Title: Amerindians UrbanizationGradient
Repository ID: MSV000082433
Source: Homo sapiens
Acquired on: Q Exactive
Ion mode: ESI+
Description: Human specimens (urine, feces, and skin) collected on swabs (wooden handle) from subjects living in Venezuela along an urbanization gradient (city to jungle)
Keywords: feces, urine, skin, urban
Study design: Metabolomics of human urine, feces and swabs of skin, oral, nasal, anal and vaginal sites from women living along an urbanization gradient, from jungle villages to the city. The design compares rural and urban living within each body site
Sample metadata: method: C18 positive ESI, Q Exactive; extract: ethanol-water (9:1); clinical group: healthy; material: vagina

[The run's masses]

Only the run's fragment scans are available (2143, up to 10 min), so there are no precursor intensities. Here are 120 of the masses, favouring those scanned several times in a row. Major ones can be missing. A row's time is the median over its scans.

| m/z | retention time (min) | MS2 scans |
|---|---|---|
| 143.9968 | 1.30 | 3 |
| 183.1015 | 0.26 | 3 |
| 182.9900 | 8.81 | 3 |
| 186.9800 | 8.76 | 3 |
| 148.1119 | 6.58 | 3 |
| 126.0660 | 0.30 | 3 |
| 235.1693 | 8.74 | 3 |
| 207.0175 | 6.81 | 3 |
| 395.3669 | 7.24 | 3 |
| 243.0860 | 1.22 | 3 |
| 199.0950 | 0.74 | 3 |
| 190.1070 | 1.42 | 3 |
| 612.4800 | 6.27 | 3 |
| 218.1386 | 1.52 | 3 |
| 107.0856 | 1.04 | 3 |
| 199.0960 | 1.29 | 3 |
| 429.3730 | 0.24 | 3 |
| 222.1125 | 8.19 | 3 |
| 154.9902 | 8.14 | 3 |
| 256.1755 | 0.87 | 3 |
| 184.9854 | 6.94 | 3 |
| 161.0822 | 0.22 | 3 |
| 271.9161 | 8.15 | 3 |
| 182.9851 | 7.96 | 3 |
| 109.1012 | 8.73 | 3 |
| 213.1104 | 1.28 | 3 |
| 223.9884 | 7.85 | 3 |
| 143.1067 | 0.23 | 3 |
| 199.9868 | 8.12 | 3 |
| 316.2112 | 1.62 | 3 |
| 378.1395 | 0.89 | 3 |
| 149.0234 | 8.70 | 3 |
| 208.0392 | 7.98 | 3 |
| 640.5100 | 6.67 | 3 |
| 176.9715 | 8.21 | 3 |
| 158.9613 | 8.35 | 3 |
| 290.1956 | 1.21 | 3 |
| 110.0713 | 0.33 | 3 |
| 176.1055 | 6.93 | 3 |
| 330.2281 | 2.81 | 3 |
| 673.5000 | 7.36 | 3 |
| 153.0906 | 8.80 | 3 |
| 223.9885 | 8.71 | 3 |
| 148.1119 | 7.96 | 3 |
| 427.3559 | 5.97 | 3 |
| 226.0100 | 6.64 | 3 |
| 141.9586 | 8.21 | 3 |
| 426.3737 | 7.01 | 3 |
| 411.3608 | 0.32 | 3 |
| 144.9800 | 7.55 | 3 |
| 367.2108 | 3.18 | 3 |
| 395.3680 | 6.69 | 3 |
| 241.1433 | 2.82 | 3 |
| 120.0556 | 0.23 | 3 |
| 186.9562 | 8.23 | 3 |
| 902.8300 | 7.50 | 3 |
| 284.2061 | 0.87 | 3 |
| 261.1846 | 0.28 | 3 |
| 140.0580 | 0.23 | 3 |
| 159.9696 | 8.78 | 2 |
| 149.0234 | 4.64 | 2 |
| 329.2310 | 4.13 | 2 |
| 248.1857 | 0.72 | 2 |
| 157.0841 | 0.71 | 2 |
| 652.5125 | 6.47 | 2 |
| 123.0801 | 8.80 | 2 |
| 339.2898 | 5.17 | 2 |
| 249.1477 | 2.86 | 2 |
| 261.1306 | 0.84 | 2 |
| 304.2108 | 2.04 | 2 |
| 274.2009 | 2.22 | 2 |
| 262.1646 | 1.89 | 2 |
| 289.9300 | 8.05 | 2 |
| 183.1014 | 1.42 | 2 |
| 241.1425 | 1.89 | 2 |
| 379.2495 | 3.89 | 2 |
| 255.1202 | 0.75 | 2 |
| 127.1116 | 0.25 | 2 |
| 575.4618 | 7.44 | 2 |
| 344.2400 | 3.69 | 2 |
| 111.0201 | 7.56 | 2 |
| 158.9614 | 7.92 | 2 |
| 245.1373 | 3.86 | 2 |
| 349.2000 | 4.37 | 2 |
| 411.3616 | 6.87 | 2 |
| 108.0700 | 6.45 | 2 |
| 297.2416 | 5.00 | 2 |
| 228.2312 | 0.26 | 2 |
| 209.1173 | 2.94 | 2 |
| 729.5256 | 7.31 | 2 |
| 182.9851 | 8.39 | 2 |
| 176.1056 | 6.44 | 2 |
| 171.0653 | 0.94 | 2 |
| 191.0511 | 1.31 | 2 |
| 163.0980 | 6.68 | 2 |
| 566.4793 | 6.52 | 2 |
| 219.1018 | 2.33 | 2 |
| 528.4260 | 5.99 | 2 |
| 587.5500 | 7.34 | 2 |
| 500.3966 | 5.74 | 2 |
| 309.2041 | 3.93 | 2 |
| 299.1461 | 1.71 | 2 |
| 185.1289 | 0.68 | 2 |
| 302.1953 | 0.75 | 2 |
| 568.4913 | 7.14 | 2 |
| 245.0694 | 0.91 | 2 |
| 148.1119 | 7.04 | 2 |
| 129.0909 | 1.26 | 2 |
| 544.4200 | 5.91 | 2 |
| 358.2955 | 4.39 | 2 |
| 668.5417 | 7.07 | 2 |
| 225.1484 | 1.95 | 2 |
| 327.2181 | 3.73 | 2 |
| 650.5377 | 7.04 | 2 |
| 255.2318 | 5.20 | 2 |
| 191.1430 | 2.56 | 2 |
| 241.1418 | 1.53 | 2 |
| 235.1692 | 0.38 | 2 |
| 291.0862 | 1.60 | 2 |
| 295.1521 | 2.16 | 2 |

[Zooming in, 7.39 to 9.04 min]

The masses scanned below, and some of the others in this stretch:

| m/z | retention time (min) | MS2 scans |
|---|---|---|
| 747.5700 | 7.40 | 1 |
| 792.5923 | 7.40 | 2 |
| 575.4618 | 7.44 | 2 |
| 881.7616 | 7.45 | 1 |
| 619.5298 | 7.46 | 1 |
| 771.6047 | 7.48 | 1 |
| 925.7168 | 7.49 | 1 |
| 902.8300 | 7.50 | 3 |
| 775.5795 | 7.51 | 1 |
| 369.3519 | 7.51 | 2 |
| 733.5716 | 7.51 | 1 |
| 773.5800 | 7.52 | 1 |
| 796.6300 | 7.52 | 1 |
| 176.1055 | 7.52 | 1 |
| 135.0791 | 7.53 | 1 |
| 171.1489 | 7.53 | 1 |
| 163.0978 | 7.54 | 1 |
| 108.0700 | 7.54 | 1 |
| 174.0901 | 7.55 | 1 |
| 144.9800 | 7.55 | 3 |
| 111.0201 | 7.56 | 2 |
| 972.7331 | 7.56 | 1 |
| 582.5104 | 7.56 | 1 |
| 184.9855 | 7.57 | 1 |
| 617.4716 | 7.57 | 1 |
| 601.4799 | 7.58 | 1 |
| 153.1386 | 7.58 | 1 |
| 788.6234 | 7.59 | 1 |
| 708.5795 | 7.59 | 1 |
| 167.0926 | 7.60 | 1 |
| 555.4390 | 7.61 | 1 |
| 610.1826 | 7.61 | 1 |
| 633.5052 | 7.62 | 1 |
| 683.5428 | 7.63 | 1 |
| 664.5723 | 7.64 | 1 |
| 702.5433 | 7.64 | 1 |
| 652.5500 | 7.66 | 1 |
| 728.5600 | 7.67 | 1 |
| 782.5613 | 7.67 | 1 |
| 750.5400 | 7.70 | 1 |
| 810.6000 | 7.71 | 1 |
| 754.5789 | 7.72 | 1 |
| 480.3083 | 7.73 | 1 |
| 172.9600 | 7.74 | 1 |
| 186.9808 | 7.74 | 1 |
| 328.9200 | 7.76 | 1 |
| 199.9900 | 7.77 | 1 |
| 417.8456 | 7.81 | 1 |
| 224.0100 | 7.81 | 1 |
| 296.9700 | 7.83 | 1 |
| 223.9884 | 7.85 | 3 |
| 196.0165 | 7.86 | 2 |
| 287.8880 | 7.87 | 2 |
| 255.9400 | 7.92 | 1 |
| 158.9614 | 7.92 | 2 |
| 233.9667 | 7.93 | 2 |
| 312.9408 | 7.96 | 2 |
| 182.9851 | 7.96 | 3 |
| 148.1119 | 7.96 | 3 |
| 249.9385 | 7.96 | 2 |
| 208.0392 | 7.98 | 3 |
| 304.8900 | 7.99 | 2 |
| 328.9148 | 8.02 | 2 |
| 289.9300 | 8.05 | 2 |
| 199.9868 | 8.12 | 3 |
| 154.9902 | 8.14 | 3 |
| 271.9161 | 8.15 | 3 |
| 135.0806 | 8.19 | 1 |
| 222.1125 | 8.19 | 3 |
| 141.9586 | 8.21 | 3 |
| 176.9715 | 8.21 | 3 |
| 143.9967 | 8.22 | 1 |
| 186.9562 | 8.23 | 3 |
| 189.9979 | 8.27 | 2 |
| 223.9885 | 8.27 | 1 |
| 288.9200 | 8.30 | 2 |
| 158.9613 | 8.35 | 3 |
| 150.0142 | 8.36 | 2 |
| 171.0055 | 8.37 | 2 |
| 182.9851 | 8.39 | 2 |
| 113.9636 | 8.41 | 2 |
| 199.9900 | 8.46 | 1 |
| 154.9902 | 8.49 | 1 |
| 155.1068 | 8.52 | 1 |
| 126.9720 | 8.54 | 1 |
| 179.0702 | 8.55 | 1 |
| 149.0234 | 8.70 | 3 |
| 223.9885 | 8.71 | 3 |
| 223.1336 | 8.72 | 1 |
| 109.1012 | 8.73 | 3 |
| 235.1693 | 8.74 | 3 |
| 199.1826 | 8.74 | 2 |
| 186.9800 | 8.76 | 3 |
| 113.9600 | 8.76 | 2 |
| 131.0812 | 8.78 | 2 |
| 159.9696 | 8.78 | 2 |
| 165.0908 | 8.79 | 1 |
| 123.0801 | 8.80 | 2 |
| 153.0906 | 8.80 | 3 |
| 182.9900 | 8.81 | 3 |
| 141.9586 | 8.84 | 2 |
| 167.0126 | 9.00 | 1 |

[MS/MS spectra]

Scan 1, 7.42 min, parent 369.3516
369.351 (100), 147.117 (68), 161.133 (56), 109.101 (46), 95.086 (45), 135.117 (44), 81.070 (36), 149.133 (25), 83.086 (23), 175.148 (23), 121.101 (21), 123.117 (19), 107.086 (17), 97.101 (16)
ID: Ion formula C27H45+; adduct and structure open. Likely class: Steroids and steroid derivatives.
Peak assignments:
m/z 81.070 C6H9+
m/z 83.086 C6H11+
m/z 95.086 C7H11+
m/z 97.101 C7H13+
m/z 107.086 C8H11+
m/z 109.101 C8H13+
m/z 123.117 C9H15+
m/z 147.117 C11H15+
m/z 149.133 C11H17+
m/z 161.133 C12H17+
m/z 175.148 C13H19+
m/z 369.351 C27H45+ (precursor)

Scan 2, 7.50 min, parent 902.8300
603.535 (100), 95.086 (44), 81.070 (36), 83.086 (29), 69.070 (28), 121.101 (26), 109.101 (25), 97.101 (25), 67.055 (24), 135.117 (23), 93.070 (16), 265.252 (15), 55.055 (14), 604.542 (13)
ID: By mass alone: 109.101 C8H13+, 97.101 C7H13+, 95.086 C7H11+, 93.070 C7H9+, 83.086 C6H11+, 81.070 C6H9+, 69.070 C5H9+, 67.055 C5H7+, 55.055 C4H7+. No formula scored well. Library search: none.

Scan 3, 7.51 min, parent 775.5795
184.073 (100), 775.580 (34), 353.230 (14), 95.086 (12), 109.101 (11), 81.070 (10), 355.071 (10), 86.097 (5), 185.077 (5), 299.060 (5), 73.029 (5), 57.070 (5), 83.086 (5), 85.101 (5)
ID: Best ion formula, uncertain: C45H80N2O6P+. A better scan would help confirm this.
Peak assignments:
m/z 57.070 C4H9+
m/z 73.029 C3H5O2+
m/z 81.070 C6H9+
m/z 83.086 C6H11+
m/z 85.101 C6H13+
m/z 86.097 C5H12N+
m/z 95.086 C7H11+
m/z 109.101 C8H13+
m/z 184.073 C5H15NO4P+
m/z 775.580 C45H80N2O6P+ (precursor)

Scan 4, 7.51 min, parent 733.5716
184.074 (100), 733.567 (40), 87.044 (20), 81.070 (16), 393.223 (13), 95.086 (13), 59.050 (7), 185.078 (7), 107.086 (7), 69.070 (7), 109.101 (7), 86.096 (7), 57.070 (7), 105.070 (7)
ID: By mass alone: 109.101 C8H13+, 107.086 C8H11+, 105.070 C8H9+, 95.086 C7H11+, 87.044 C4H7O2+, 86.096 C5H12N+, 81.070 C6H9+, 69.070 C5H9+, 59.050 C3H7O+, 57.070 C4H9+. No formula scored well. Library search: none.

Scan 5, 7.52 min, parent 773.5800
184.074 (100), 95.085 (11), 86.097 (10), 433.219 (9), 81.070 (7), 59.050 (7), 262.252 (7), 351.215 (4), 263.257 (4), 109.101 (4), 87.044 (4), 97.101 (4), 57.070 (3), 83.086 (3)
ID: Best ion formula, uncertain: C42H82N2O8P+. Another ion of the same compound would help confirm this.
Peak assignments:
m/z 59.050 C3H7O+
m/z 81.070 C6H9+
m/z 86.097 C5H12N+
m/z 95.085 C7H11+
m/z 184.074 C5H15NO4P+
m/z 262.252 C18H32N+
m/z 351.215 C20H31O5+

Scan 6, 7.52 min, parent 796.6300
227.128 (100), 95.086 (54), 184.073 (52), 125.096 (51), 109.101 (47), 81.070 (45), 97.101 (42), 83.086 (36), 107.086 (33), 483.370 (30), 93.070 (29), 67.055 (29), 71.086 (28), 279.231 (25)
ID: By mass alone: 109.101 C8H13+, 107.086 C8H11+, 97.101 C7H13+, 95.086 C7H11+, 93.070 C7H9+, 83.086 C6H11+, 81.070 C6H9+, 71.086 C5H11+, 67.055 C5H7+. No formula scored well. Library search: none.

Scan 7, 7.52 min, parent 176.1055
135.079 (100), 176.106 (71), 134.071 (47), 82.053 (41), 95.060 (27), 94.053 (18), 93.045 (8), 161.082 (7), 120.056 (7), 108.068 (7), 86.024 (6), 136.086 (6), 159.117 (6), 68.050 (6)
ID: By mass alone: 68.050 C4H6N+. No formula scored well. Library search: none.

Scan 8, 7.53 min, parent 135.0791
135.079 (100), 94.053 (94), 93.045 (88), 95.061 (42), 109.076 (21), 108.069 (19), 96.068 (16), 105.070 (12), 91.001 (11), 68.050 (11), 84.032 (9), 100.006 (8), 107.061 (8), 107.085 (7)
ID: Mass differences fit HCN to 108.069. By mass alone: 107.085 C8H11+, 107.061 C6H7N2+, 105.070 C8H9+, 95.061 C5H7N2+, 93.045 C5H5N2+, 68.050 C4H6N+. No formula scored well. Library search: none.

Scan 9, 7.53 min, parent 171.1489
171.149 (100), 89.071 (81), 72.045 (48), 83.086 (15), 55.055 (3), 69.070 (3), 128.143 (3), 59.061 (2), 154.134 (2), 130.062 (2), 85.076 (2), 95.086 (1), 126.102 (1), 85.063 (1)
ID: C9H19N2O+; most likely C9H18N2O as [M+H]+. No structure assigned.
Peak assignments:
m/z 55.055 C4H7+
m/z 72.045 C3H6NO+
m/z 83.086 C6H11+
m/z 89.071 C3H9N2O+
m/z 171.149 C9H19N2O+ (precursor)
Ranked candidates for C9H18N2O [M+H]+:
3-Cyclohexyl-1,1-dimethylurea, CN(C)C(=O)NC1CCCCC1 0.28
none of these 0.72

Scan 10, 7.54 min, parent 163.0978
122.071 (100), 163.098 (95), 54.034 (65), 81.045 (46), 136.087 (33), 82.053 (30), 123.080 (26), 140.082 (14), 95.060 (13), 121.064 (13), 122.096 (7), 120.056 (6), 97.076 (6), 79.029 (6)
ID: Ion formula C8H11N4+; adduct and structure open.
Peak assignments:
m/z 54.034 C3H4N+
m/z 79.029 C4H3N2+
m/z 81.045 C4H5N2+
m/z 95.060 C5H7N2+
m/z 97.076 C5H9N2+
m/z 120.056 C6H6N3+
m/z 121.064 C6H7N3+•
m/z 122.071 C6H8N3+
m/z 136.087 C7H10N3+
m/z 163.098 C8H11N4+ (precursor)

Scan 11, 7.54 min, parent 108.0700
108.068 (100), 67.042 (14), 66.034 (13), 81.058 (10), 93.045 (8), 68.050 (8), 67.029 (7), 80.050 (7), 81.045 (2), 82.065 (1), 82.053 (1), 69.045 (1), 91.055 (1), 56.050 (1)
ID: By mass alone: 93.045 C5H5N2+, 81.045 C4H5N2+, 80.050 C5H6N+, 68.050 C4H6N+, 67.029 C3H3N2+, 66.034 C4H4N+. No formula scored well. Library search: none.

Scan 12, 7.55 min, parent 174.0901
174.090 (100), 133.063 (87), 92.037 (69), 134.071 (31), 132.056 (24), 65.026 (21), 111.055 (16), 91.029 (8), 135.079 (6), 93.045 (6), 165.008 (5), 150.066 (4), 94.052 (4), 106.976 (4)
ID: No formula scored well. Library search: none.

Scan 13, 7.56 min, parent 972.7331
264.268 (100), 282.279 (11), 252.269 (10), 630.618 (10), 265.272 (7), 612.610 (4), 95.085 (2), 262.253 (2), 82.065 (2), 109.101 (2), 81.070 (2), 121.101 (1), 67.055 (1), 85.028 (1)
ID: C54H102NO13+; most likely C54H101NO13 as [M+H]+. No structure assigned. Likely class: Sphingolipids.
Peak assignments:
m/z 252.269 C17H34N+
m/z 264.268 C18H34N+
m/z 282.279 C18H36NO+
m/z 630.618 C42H80NO2+

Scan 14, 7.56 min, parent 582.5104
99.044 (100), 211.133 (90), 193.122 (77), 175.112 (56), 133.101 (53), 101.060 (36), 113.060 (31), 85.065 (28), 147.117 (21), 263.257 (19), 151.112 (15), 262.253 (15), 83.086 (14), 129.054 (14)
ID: Candidate ion formulas, none certain: C35H68NO5+, score 0.74. Top candidate: [M+NH4]+ of C35H64O5. Assuming C35H68NO5+: peaks explained: 262.253 C18H32N+, 211.133 C12H19O3+, 193.122 C12H17O2+, 175.112 C12H15O+, 151.112 C10H15O+, 147.117 C11H15+, 129.054 C6H9O3+, 113.060 C6H9O2+, 101.060 C5H9O2+, 99.044 C5H7O2+, 85.065 C5H9O+, 83.086 C6H11+. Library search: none.

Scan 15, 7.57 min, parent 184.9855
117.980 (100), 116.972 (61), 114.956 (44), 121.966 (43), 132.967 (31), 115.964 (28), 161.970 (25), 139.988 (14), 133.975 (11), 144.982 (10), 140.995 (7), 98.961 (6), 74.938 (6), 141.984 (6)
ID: Reads as inorganic or metal-containing ion.

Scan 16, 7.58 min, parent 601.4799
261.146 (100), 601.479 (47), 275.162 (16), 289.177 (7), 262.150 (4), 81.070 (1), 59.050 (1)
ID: Candidate ion formulas, none certain: C33H65N2O7+, score 0.17. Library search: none.

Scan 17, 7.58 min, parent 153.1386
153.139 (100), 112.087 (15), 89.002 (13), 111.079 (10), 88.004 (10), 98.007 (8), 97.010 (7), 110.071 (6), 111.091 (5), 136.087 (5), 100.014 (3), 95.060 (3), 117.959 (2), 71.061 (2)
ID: Ion formula C9H17N2+; adduct and structure open. A better scan would help confirm this.

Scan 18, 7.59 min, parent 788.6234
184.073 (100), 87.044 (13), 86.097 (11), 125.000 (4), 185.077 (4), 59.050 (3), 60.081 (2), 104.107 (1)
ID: By mass alone: 87.044 C4H7O2+, 86.097 C5H12N+. No formula scored well. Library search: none.

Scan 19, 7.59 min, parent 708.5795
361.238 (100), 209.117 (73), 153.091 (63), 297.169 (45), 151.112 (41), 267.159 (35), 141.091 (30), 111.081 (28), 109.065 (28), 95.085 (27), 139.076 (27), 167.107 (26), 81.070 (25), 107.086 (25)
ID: By mass alone: 107.086 C8H11+, 95.085 C7H11+, 81.070 C6H9+. Candidate ion formulas, none certain: C42H78NO7+, score 0.40. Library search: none.

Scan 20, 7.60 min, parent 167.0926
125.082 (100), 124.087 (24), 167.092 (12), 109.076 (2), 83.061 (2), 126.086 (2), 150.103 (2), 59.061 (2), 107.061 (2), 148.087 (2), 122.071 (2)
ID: C7H11N4O+; most likely C7H10N4O as [M+H]+. No structure assigned. Likely class: Organonitrogen compounds.
Peak assignments:
m/z 124.087 C6H10N3+
m/z 125.082 C5H9N4+
m/z 167.092 C7H11N4O+ (precursor)
Ranked candidates for C7H10N4O [M+H]+:
CC(=O)Nc1nc(C)nc(C)n1 (in silico) 0.06
CC(=O)Nc1nnc(C)c(C)n1 (in silico) 0.05
N-[6-(methylamino)pyrimidin-4-yl]acetamide, CNc1cc(NC(C)=O)ncn1 0.04
none of these 0.85

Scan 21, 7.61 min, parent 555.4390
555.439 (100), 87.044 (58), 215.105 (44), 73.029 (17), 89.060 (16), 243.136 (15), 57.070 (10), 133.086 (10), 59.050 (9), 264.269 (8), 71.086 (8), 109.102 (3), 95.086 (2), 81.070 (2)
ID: By mass alone: 89.060 C4H9O2+, 87.044 C4H7O2+, 73.029 C3H5O2+, 71.086 C5H11+, 59.050 C3H7O+, 57.070 C4H9+. No formula scored well. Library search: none.

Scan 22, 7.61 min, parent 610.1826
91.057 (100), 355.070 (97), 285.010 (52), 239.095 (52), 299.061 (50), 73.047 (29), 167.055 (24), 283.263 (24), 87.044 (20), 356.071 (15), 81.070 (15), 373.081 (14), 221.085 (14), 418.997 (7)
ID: Reads as siloxane background ion.

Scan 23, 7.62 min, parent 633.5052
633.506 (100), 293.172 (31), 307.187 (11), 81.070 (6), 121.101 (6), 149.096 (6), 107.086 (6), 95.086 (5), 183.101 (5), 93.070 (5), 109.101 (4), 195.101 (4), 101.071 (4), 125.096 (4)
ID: Best ion formula, uncertain: C37H70NaO6+.
Peak assignments:
m/z 81.070 C6H9+
m/z 93.070 C7H9+
m/z 95.086 C7H11+
m/z 107.086 C8H11+
m/z 109.101 C8H13+
m/z 149.096 C10H13O+
m/z 183.101 C10H15O3+
m/z 195.101 C11H15O3+
m/z 293.172 C15H26NaO4+
m/z 307.187 C16H28NaO4+
m/z 633.506 C37H70NaO6+ (precursor)

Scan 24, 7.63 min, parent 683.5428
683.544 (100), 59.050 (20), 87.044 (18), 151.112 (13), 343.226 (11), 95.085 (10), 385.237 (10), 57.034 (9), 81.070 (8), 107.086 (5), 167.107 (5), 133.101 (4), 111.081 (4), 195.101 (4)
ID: By mass alone: 107.086 C8H11+, 95.085 C7H11+, 87.044 C4H7O2+, 81.070 C6H9+, 59.050 C3H7O+, 57.034 C3H5O+. No formula scored well. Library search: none.

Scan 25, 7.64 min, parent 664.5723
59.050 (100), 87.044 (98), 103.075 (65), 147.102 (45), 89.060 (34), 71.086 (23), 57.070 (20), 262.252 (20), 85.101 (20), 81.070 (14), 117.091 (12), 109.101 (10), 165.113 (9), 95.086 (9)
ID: By mass alone: 109.101 C8H13+, 95.086 C7H11+, 89.060 C4H9O2+, 87.044 C4H7O2+, 85.101 C6H13+, 81.070 C6H9+, 71.086 C5H11+, 59.050 C3H7O+, 57.070 C4H9+. Candidate ion formulas, none certain: C37H78NO8+, score 0.43. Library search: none.

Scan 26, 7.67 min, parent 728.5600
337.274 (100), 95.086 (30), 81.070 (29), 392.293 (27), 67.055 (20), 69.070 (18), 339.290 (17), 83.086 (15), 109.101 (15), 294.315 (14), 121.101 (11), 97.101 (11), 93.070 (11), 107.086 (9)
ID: Ion formula C41H79NO7P+; adduct and structure open. Likely class: Glycerophospholipids.
Peak assignments:
m/z 67.055 C5H7+
m/z 69.070 C5H9+
m/z 81.070 C6H9+
m/z 83.086 C6H11+
m/z 93.070 C7H9+
m/z 95.086 C7H11+
m/z 97.101 C7H13+
m/z 107.086 C8H11+
m/z 109.101 C8H13+
m/z 294.315 C20H40N+
m/z 337.274 C21H37O3+
m/z 339.290 C21H39O3+
m/z 392.293 C20H43NO4P+

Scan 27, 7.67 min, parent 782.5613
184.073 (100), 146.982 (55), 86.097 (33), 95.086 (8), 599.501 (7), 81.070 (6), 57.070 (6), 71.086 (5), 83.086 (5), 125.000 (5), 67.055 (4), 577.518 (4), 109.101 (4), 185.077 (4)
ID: Ion formula C42H82NNaO8P+; adduct and structure open. Likely class: Glycerophospholipids.
Peak assignments:
m/z 57.070 C4H9+
m/z 67.055 C5H7+
m/z 71.086 C5H11+
m/z 81.070 C6H9+
m/z 83.086 C6H11+
m/z 86.097 C5H12N+
m/z 95.086 C7H11+
m/z 146.982 C2H5NaO4P+

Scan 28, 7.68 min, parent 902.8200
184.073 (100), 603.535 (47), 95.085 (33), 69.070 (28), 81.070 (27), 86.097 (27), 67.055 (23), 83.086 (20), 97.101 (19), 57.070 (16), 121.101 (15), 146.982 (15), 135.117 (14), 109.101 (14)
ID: The ion is best explained as C57H108NO6+.
Peak assignments:
m/z 57.070 C4H9+
m/z 67.055 C5H7+
m/z 69.070 C5H9+
m/z 81.070 C6H9+
m/z 83.086 C6H11+
m/z 86.097 C5H12N+
m/z 95.085 C7H11+
m/z 97.101 C7H13+
m/z 109.101 C8H13+
m/z 603.535 C39H71O4+

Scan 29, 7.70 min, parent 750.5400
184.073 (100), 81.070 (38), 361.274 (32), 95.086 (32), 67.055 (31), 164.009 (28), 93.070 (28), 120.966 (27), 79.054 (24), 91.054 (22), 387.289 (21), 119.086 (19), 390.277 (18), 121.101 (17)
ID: Ion formula C43H77NO7P+; adduct and structure open. Likely class: Glycerophospholipids.
Peak assignments:
m/z 67.055 C5H7+
m/z 79.054 C6H7+
m/z 81.070 C6H9+
m/z 91.054 C7H7+
m/z 93.070 C7H9+
m/z 95.086 C7H11+
m/z 119.086 C9H11+
m/z 184.073 C5H15NO4P+
m/z 361.274 C23H37O3+
m/z 387.289 C25H39O3+
m/z 390.277 C20H41NO4P+

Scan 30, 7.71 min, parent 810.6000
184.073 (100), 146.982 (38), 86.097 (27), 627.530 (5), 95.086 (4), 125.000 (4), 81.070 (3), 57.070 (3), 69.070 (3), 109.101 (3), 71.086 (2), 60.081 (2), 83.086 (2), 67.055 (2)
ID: C46H85NO8P+; most likely C46H84NO8P as [M+H]+. No structure assigned.
Peak assignments:
m/z 86.097 C5H12N+
m/z 184.073 C5H15NO4P+

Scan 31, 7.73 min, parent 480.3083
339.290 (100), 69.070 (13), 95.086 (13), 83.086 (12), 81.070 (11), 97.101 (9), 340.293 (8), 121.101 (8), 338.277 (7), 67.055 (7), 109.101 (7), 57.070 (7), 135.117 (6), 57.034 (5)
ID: lysophosphatidylethanolamine; LPE 18:1; C23H46NO7P; [M+H]+.
Peak assignments:
m/z 57.034 C3H5O+
m/z 57.070 C4H9+
m/z 67.055 C5H7+
m/z 69.070 C5H9+
m/z 81.070 C6H9+
m/z 83.086 C6H11+
m/z 95.086 C7H11+
m/z 97.101 C7H13+
m/z 109.101 C8H13+
m/z 339.290 C21H39O3+

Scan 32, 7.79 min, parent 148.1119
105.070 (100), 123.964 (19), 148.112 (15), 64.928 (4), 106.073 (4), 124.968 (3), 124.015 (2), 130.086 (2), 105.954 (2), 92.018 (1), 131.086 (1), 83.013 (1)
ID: Ion formula C10H14N+; adduct and structure open.
Peak assignments:
m/z 105.070 C8H9+
m/z 148.112 C10H14N+ (precursor)

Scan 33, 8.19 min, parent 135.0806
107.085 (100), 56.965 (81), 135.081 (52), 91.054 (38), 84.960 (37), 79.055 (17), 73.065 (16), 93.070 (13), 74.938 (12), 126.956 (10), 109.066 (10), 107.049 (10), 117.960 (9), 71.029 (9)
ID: Ion formula C9H11O+; adduct and structure open.
Peak assignments:
m/z 79.055 C6H7+
m/z 91.054 C7H7+
m/z 93.070 C7H9+
m/z 107.049 C7H7O+
m/z 107.085 C8H11+
m/z 109.066 C7H9O+
m/z 135.081 C9H11O+ (precursor)

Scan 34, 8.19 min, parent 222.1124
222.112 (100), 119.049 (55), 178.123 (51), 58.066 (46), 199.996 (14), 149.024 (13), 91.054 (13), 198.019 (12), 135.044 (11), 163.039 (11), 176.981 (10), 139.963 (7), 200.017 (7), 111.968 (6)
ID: Ion formula C12H16NO3+; adduct and structure open.
Peak assignments:
m/z 58.066 C3H8N+
m/z 91.054 C7H7+
m/z 119.049 C8H7O+
m/z 135.044 C8H7O2+
m/z 149.024 C8H5O3+
m/z 163.039 C9H7O3+
m/z 178.123 C11H16NO+
m/z 222.112 C12H16NO3+ (precursor)
Ranked candidates for C12H16NO3 [M]+:
C[N+](C)(C)CC(=O)c1ccc(C(=O)O)cc1 (in silico) 0.10
C[N+](C)(C)C(C(=O)O)C(=O)c1ccccc1 (in silico) 0.10
none of these 0.80

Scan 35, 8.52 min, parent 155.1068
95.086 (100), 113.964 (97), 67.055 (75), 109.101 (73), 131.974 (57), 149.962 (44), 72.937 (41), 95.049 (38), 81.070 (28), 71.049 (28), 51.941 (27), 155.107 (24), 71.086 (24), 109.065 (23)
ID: Ion formula C9H15O2+; adduct and structure open.
Peak assignments:
m/z 67.055 C5H7+
m/z 71.049 C4H7O+
m/z 71.086 C5H11+
m/z 81.070 C6H9+
m/z 95.049 C6H7O+
m/z 95.086 C7H11+
m/z 109.065 C7H9O+
m/z 109.101 C8H13+
m/z 155.107 C9H15O2+ (precursor)
Ranked candidates:
5-pentyl-3H-furan-2-one, CCCCCC1=CCC(=O)O1 as [M+H]+ 0.05
4-oxononanoic acid, CCCCCC(=O)CCC(=O)O as [M+H-H2O]+ 0.05
none of these 0.90

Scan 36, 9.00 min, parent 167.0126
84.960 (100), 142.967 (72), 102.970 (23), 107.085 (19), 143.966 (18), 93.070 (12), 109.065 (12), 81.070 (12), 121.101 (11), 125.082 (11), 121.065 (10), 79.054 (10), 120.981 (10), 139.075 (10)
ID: Reads as inorganic or metal-containing ion. A better scan would help confirm this.

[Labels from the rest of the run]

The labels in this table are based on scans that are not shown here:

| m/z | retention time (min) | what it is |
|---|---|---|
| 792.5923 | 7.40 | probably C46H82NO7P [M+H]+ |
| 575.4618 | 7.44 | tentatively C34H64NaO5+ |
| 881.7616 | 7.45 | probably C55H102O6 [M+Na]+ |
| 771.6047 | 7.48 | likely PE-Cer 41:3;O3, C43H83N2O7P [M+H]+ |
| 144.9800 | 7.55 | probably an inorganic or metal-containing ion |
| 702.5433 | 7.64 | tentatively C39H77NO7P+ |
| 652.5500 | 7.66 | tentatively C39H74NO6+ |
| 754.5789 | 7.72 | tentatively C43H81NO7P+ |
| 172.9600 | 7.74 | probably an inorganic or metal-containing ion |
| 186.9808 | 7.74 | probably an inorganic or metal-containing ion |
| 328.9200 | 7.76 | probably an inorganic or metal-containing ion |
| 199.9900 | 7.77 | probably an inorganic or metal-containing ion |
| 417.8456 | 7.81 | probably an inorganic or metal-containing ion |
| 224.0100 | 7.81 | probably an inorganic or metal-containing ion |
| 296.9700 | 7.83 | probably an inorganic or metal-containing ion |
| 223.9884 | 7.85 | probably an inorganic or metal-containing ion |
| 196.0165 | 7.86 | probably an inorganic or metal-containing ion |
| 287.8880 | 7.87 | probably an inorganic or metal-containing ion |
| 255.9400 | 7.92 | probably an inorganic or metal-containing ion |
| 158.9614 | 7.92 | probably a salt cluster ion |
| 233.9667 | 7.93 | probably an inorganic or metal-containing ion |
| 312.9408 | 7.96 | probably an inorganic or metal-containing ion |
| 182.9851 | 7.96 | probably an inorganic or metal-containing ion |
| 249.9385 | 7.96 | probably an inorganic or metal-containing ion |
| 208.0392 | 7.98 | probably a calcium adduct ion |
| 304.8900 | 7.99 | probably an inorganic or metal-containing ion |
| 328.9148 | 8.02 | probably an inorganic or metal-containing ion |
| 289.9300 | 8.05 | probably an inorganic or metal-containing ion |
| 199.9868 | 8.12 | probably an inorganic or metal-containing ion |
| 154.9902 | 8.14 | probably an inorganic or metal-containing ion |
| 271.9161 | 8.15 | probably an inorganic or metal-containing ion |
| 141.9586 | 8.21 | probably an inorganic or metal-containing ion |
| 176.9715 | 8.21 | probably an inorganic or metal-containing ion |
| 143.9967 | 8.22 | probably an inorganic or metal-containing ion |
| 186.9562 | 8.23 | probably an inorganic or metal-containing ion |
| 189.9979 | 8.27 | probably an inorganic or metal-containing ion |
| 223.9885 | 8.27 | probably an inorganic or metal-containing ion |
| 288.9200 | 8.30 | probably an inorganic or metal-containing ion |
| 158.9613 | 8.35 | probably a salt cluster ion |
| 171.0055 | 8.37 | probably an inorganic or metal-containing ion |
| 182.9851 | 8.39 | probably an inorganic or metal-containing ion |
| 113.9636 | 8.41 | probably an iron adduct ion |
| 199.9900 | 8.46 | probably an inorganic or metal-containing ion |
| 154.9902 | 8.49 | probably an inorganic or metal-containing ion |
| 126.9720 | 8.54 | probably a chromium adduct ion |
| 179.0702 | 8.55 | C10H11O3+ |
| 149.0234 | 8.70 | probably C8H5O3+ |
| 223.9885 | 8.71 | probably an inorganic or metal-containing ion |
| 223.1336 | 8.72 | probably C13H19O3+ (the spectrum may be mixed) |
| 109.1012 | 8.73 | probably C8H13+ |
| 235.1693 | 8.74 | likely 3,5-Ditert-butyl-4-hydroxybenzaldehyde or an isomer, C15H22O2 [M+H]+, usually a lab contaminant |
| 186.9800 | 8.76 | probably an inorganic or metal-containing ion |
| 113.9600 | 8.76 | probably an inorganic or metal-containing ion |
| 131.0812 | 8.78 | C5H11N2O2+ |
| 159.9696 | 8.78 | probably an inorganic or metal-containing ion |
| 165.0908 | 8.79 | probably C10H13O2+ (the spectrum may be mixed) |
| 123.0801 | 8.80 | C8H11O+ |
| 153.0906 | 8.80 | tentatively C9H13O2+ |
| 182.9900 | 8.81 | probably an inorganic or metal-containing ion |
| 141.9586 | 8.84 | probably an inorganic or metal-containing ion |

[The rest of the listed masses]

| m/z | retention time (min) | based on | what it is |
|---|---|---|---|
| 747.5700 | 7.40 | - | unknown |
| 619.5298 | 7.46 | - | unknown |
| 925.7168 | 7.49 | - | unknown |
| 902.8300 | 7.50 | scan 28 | C57H108NO6+ |
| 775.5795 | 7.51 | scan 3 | tentatively C45H80N2O6P+ |
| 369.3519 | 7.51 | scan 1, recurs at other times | C27H45+ (perhaps background, or a peak's tail) |
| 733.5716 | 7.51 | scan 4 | unknown |
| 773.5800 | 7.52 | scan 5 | tentatively C42H82N2O8P+ |
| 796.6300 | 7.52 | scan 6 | unknown |
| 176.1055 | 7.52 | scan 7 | unknown |
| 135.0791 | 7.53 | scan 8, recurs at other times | unknown (perhaps background, or a peak's tail) |
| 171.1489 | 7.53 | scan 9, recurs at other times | probably C9H18N2O [M+H]+ (perhaps background, or a peak's tail) |
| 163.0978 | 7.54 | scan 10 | C8H11N4+ |
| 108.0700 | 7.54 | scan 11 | unknown |
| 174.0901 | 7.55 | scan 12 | unknown |
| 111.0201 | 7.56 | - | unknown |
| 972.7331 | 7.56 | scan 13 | probably C54H101NO13 [M+H]+ |
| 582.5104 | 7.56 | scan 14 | unknown |
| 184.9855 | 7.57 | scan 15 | probably an inorganic or metal-containing ion |
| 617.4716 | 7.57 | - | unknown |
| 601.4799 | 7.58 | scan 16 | unknown |
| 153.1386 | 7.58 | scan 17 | probably C9H17N2+ |
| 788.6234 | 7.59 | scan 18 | unknown |
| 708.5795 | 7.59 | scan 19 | unknown |
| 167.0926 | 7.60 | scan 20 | probably C7H10N4O [M+H]+ |
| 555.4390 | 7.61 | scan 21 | unknown |
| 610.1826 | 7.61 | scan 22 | probably a siloxane background ion |
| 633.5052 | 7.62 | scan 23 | tentatively C37H70NaO6+ |
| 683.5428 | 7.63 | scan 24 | unknown |
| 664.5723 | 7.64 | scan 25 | unknown |
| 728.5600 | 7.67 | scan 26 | C41H79NO7P+ |
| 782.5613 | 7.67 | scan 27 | C42H82NNaO8P+ |
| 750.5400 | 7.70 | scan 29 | C43H77NO7P+ |
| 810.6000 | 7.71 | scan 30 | probably C46H84NO8P [M+H]+ |
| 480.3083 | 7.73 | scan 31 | LPE 18:1, C23H46NO7P [M+H]+ |
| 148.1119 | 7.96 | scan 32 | C10H14N+ |
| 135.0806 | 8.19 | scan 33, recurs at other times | C9H11O+ (perhaps background, or a peak's tail) |
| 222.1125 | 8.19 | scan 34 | C12H16NO3+ |
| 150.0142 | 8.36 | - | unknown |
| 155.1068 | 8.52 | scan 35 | C9H15O2+ |
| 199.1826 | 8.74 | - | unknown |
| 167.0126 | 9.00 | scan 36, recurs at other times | probably an inorganic or metal-containing ion (perhaps background, or a peak's tail) |